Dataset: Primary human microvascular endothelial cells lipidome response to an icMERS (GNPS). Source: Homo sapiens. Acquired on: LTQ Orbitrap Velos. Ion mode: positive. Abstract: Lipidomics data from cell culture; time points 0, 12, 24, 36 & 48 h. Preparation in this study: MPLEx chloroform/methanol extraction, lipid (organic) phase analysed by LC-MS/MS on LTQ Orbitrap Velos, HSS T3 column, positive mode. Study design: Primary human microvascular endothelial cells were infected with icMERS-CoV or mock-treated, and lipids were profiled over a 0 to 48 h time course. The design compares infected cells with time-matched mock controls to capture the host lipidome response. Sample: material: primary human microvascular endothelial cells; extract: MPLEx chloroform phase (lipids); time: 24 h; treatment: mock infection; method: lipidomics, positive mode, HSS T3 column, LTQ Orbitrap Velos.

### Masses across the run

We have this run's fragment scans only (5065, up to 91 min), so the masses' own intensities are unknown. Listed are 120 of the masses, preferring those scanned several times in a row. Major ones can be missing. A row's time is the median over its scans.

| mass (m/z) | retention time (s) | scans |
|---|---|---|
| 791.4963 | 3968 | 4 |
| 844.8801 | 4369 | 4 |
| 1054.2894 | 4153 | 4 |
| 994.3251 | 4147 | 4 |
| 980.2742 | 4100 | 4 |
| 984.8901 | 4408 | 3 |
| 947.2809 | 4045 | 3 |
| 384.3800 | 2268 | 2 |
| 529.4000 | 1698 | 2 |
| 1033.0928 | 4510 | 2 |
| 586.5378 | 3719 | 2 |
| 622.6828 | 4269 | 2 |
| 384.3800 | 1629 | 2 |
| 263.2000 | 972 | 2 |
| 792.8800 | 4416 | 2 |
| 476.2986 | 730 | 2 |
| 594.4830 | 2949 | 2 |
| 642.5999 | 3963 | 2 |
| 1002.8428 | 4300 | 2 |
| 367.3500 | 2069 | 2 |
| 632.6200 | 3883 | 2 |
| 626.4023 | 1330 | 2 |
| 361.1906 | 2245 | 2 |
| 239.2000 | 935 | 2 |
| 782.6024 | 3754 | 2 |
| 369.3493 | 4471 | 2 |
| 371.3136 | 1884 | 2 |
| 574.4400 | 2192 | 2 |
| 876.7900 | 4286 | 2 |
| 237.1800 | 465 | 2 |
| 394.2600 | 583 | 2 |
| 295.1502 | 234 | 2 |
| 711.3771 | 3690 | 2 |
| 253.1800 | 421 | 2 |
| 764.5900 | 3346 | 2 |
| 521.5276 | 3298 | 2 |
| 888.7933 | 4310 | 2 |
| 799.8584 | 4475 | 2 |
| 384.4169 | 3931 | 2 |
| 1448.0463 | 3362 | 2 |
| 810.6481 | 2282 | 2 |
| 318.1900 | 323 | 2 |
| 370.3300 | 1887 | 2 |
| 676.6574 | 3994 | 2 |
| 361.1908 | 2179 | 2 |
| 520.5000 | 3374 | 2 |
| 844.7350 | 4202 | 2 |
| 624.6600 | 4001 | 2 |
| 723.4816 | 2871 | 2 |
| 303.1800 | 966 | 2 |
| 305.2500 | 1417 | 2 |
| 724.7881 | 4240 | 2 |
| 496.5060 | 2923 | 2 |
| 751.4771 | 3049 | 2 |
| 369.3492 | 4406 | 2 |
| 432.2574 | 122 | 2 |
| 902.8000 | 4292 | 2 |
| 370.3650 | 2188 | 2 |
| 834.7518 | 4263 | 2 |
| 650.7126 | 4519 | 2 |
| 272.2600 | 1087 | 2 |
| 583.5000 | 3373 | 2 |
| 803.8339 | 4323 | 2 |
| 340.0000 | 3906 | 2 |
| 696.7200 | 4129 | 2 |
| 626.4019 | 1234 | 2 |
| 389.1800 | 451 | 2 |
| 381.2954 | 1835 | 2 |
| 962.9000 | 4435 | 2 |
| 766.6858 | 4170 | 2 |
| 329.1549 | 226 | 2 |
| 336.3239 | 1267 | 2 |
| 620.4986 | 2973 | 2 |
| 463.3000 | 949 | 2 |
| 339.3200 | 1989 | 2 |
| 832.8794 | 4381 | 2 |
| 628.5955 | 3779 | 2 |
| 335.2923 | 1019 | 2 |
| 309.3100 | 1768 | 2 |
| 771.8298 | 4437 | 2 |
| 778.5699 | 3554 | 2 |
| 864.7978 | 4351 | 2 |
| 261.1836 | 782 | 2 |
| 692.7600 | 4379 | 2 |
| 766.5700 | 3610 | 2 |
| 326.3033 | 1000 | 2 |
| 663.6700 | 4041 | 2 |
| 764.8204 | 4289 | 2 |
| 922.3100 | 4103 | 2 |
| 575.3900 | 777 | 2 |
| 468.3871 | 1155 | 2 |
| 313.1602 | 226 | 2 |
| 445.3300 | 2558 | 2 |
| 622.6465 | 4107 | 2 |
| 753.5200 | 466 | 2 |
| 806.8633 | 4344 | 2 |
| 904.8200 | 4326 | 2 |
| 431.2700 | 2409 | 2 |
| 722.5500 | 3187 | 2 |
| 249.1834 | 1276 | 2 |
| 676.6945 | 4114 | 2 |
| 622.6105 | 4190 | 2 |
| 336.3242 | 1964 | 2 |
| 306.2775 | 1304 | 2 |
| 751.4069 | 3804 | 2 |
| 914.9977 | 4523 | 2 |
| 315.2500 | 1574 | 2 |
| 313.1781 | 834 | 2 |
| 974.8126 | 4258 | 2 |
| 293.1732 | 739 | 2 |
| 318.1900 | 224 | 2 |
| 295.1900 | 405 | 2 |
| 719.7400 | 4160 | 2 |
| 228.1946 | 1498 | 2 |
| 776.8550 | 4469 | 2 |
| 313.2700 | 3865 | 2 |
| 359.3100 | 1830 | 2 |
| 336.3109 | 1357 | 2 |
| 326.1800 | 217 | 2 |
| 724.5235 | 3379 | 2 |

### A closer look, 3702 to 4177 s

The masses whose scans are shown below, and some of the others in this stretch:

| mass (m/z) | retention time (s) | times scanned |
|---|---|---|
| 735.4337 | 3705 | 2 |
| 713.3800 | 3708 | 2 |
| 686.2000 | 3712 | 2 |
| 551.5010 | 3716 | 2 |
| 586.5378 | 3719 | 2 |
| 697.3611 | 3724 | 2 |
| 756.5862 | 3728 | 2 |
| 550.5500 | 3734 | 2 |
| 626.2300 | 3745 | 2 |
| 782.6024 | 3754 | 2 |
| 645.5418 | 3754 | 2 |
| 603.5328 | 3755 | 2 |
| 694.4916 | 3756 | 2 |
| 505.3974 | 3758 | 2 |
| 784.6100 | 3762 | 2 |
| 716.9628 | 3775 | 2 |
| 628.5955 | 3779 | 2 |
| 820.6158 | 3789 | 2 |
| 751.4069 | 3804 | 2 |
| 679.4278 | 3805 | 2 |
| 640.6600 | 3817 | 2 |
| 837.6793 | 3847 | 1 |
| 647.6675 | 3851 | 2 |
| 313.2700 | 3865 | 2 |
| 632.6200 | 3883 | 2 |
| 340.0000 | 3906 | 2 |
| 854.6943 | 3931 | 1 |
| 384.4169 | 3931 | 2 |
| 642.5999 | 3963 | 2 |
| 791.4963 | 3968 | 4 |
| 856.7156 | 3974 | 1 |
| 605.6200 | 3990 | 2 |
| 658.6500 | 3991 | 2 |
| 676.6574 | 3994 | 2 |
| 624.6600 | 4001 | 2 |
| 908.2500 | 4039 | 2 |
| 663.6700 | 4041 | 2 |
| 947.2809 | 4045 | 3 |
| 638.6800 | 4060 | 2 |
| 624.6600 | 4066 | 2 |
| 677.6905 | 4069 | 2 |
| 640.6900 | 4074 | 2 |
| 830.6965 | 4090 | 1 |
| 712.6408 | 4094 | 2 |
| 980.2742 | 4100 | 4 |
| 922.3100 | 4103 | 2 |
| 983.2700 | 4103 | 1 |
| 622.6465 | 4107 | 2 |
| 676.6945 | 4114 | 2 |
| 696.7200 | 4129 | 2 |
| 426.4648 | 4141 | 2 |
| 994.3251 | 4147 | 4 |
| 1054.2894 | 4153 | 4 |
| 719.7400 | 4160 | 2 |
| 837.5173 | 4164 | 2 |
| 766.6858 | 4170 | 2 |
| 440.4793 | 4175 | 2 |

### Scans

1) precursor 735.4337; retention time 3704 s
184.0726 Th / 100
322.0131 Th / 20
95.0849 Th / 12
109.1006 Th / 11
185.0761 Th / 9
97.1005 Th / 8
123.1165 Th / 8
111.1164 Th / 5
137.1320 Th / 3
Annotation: Small ions: 123.1165 C9H15+, 109.1006 C8H13+, 97.1005 C7H13+, 95.0849 C7H11+.

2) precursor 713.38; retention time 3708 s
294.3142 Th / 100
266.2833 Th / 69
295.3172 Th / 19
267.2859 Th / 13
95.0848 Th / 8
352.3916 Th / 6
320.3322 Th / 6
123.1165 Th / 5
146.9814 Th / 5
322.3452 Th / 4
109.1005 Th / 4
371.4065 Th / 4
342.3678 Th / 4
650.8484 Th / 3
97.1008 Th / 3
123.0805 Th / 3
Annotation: Small ions: 123.1165 C9H15+, 95.0848 C7H11+.

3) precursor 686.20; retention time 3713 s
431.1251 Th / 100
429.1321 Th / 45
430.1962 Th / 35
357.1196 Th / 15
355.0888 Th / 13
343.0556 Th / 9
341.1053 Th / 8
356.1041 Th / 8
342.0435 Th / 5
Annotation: Likely siloxane background ion. A better scan would help confirm this.

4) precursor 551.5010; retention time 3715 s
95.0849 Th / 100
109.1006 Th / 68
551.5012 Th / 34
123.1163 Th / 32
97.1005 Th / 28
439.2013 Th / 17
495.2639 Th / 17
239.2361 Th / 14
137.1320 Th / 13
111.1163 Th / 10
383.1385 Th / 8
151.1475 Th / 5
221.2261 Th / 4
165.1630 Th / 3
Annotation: Small ions: 137.1320 C10H17+, 123.1163 C9H15+, 111.1163 C8H15+, 109.1006 C8H13+, 97.1005 C7H13+, 95.0849 C7H11+.

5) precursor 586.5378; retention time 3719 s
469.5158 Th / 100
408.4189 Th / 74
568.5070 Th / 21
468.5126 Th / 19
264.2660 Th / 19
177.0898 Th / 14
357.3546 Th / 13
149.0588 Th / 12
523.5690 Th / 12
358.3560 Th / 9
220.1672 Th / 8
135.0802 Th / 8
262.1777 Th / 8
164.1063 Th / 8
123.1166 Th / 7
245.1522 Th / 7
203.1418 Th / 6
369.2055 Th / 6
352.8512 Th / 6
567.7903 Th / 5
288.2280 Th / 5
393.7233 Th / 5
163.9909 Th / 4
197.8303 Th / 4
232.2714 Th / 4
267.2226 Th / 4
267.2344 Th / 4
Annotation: Small ions: 164.1063 C10H14NO+, 135.0802 C9H11O+, 123.1166 C9H15+.

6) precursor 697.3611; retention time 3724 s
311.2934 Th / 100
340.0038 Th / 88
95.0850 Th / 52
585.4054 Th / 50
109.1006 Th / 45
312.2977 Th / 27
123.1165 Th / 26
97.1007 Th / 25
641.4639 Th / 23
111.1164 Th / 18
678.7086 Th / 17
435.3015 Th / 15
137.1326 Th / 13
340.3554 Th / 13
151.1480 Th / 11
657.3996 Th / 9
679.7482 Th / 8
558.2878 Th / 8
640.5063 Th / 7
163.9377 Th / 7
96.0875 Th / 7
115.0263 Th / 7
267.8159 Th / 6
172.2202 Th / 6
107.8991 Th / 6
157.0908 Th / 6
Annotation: Small ions: 151.1480 C11H19+, 137.1326 C10H17+, 123.1165 C9H15+, 111.1164 C8H15+, 109.1006 C8H13+, 97.1007 C7H13+, 95.0850 C7H11+.

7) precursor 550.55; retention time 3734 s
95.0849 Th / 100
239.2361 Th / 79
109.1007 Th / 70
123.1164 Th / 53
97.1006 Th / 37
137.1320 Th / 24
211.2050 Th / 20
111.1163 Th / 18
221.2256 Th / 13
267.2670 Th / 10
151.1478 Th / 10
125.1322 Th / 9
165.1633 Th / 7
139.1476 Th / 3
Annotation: Small ions: 165.1633 C12H21+, 151.1478 C11H19+, 137.1320 C10H17+, 125.1322 C9H17+, 123.1164 C9H15+, 111.1163 C8H15+, 109.1007 C8H13+, 97.1006 C7H13+, 95.0849 C7H11+.

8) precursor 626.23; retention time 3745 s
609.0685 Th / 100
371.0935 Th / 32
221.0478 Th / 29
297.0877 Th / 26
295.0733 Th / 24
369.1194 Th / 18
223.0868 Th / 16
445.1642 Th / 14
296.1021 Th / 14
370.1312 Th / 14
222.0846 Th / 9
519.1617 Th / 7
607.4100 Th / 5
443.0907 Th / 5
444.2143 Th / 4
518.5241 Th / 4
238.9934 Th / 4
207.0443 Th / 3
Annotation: Likely siloxane background ion. A better scan would help confirm this.

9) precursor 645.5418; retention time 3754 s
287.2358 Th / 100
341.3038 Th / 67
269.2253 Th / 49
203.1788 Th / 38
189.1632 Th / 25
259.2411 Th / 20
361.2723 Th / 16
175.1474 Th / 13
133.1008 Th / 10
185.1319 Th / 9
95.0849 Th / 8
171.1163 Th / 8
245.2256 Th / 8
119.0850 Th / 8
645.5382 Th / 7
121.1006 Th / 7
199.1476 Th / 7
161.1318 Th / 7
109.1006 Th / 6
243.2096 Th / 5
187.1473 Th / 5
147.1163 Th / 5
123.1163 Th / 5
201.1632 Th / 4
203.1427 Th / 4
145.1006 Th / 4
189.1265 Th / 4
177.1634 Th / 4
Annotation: Small ions: 171.1163 C13H15+, 161.1318 C12H17+, 133.1008 C10H13+, 121.1006 C9H13+, 119.0850 C9H11+, 109.1006 C8H13+, 95.0849 C7H11+.

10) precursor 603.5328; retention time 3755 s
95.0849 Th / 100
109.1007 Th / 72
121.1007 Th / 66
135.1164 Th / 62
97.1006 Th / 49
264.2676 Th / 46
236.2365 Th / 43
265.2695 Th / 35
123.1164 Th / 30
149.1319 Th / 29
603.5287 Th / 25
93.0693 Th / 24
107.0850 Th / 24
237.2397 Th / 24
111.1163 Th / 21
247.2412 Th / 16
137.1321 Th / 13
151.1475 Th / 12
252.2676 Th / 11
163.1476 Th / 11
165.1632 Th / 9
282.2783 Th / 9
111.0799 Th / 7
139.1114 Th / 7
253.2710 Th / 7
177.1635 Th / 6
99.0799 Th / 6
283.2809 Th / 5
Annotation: Small ions: 165.1632 C12H21+, 163.1476 C12H19+, 151.1475 C11H19+, 149.1319 C11H17+, 139.1114 C9H15O+, 137.1321 C10H17+, 135.1164 C10H15+, 123.1164 C9H15+, 121.1007 C9H13+, 111.1163 C8H15+, 109.1007 C8H13+, 107.0850 C8H11+, 97.1006 C7H13+, 95.0849 C7H11+, 93.0693 C7H9+.

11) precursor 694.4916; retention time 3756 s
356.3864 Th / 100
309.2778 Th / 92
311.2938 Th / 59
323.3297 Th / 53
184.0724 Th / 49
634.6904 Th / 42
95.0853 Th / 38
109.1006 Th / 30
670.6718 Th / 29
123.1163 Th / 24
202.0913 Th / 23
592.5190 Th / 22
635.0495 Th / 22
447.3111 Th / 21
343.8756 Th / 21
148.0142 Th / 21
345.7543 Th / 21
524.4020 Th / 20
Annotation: Small ions: 123.1163 C9H15+, 109.1006 C8H13+, 95.0853 C7H11+.

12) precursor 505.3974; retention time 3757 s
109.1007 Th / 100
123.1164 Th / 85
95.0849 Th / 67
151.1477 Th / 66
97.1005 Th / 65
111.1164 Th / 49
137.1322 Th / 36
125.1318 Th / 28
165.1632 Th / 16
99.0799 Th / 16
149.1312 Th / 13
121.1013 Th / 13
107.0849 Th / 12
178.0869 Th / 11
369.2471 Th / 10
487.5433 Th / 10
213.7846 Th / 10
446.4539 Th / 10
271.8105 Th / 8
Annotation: Small ions: 165.1632 C12H21+, 151.1477 C11H19+, 149.1312 C11H17+, 137.1322 C10H17+, 125.1318 C9H17+, 123.1164 C9H15+, 121.1013 C9H13+, 111.1164 C8H15+, 109.1007 C8H13+, 107.0849 C8H11+, 97.1005 C7H13+, 95.0849 C7H11+.

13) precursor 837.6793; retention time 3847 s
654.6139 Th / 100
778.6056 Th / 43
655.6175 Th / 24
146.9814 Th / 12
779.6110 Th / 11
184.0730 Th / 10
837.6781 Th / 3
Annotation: [M+Na]+ of C47H95N2O6P. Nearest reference: SM 42:1;O2; the fit is partial.
Fragment ions:
  m/z 837.6781 precursor
  m/z 778.6056 C44H86NNaO6P+

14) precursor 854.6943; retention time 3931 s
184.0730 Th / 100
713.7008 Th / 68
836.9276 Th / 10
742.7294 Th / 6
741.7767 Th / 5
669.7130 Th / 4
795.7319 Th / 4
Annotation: Lipid: PC O-42:3 (C50H96NO7P, [M+H]+). Only the total of carbons and double bonds is known.
Fragment ions:
  m/z 184.0730 C5H15NO4P+

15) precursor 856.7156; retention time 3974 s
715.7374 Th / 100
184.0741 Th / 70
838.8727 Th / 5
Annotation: [M+H]+ of PC O-42:2, C50H98NO7P (rule-based lipid annotation).

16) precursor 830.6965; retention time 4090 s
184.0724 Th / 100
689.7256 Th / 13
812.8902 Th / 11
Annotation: Level 3: PC O-40:1 | C48H96NO7P | [M+H]+.
Fragment ions:
  m/z 184.0724 C5H15NO4P+

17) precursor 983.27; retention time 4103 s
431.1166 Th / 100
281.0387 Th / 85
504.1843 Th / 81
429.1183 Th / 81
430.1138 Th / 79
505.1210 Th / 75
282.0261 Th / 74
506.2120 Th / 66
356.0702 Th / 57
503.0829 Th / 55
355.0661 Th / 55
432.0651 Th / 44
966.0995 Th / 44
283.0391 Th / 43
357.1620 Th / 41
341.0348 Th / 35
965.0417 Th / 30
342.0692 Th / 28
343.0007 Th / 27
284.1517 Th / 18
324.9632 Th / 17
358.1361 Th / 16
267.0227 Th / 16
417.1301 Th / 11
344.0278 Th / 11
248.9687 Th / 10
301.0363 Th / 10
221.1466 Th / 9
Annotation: Likely siloxane background ion. A better scan would help confirm this.

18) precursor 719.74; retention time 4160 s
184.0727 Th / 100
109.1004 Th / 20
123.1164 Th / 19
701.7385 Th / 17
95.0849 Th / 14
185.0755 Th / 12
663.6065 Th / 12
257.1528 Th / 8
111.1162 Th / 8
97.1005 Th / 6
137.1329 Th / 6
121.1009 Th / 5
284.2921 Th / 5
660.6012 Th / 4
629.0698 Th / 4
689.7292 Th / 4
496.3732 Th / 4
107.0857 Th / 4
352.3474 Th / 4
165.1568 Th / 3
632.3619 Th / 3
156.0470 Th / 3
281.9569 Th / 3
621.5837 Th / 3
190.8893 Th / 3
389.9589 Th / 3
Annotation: Small ions: 123.1164 C9H15+, 121.1009 C9H13+, 111.1162 C8H15+, 109.1004 C8H13+, 97.1005 C7H13+, 95.0849 C7H11+.

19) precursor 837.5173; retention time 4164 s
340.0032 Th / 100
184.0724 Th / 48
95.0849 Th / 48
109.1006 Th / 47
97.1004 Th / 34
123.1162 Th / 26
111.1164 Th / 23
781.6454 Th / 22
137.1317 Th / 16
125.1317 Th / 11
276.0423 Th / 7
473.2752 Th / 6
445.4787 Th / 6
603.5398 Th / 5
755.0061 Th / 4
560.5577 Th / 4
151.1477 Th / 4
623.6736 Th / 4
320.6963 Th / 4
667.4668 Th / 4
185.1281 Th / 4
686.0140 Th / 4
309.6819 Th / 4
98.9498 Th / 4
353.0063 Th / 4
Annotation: Small ions: 137.1317 C10H17+, 125.1317 C9H17+, 123.1162 C9H15+, 111.1164 C8H15+, 109.1006 C8H13+, 97.1004 C7H13+, 95.0849 C7H11+.

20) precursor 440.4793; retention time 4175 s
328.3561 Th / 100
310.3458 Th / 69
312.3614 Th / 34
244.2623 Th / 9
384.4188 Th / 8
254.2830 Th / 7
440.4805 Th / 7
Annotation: Not annotated.

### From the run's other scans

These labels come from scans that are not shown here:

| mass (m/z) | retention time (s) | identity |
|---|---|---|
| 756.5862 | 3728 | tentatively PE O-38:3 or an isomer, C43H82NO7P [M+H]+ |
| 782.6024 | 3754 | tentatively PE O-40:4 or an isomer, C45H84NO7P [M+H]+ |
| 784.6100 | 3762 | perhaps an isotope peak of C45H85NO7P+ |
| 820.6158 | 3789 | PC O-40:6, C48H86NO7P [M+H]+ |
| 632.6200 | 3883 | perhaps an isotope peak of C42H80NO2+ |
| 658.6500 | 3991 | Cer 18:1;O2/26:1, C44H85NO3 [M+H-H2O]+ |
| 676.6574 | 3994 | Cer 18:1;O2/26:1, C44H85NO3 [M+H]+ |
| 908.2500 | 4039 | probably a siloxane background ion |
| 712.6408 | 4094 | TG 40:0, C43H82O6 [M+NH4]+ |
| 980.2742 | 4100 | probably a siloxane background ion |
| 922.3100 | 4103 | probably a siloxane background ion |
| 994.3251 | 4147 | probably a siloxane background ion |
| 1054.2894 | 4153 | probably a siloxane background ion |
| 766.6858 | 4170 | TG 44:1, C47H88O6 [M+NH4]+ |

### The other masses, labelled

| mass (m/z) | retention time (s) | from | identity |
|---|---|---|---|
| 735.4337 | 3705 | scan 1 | unknown |
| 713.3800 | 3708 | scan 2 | unknown |
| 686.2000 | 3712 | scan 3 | probably a siloxane background ion |
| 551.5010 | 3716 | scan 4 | unknown |
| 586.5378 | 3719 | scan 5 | unknown |
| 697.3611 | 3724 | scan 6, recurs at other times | unknown (perhaps background, or a peak's tail) |
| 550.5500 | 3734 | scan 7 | unknown |
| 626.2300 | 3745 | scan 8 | probably a siloxane background ion |
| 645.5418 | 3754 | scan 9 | unknown |
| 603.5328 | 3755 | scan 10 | unknown |
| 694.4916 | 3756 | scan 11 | unknown |
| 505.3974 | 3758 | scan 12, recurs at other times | unknown (perhaps background, or a peak's tail) |
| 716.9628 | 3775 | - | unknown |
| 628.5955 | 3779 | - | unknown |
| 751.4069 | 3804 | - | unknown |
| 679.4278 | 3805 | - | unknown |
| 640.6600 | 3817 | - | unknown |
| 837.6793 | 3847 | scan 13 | tentatively SM 42:1;O2 or an isomer, C47H95N2O6P [M+Na]+ |
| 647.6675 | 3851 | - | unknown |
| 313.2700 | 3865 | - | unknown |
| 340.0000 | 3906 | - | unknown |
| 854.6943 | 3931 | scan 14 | PC O-42:3, C50H96NO7P [M+H]+ |
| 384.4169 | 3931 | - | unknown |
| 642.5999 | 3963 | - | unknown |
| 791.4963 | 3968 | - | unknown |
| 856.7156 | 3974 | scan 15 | PC O-42:2, C50H98NO7P [M+H]+ |
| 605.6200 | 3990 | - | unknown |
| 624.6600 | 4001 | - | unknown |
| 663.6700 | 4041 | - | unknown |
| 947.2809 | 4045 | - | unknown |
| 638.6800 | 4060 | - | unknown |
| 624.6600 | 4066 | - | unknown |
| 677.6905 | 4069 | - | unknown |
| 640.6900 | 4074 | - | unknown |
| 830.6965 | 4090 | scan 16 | PC O-40:1, C48H96NO7P [M+H]+ |
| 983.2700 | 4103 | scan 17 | probably a siloxane background ion |
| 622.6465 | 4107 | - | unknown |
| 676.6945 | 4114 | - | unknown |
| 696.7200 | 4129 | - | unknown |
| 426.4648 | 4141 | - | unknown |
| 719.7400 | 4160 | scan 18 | unknown |
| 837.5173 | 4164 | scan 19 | unknown |
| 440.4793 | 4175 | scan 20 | unknown |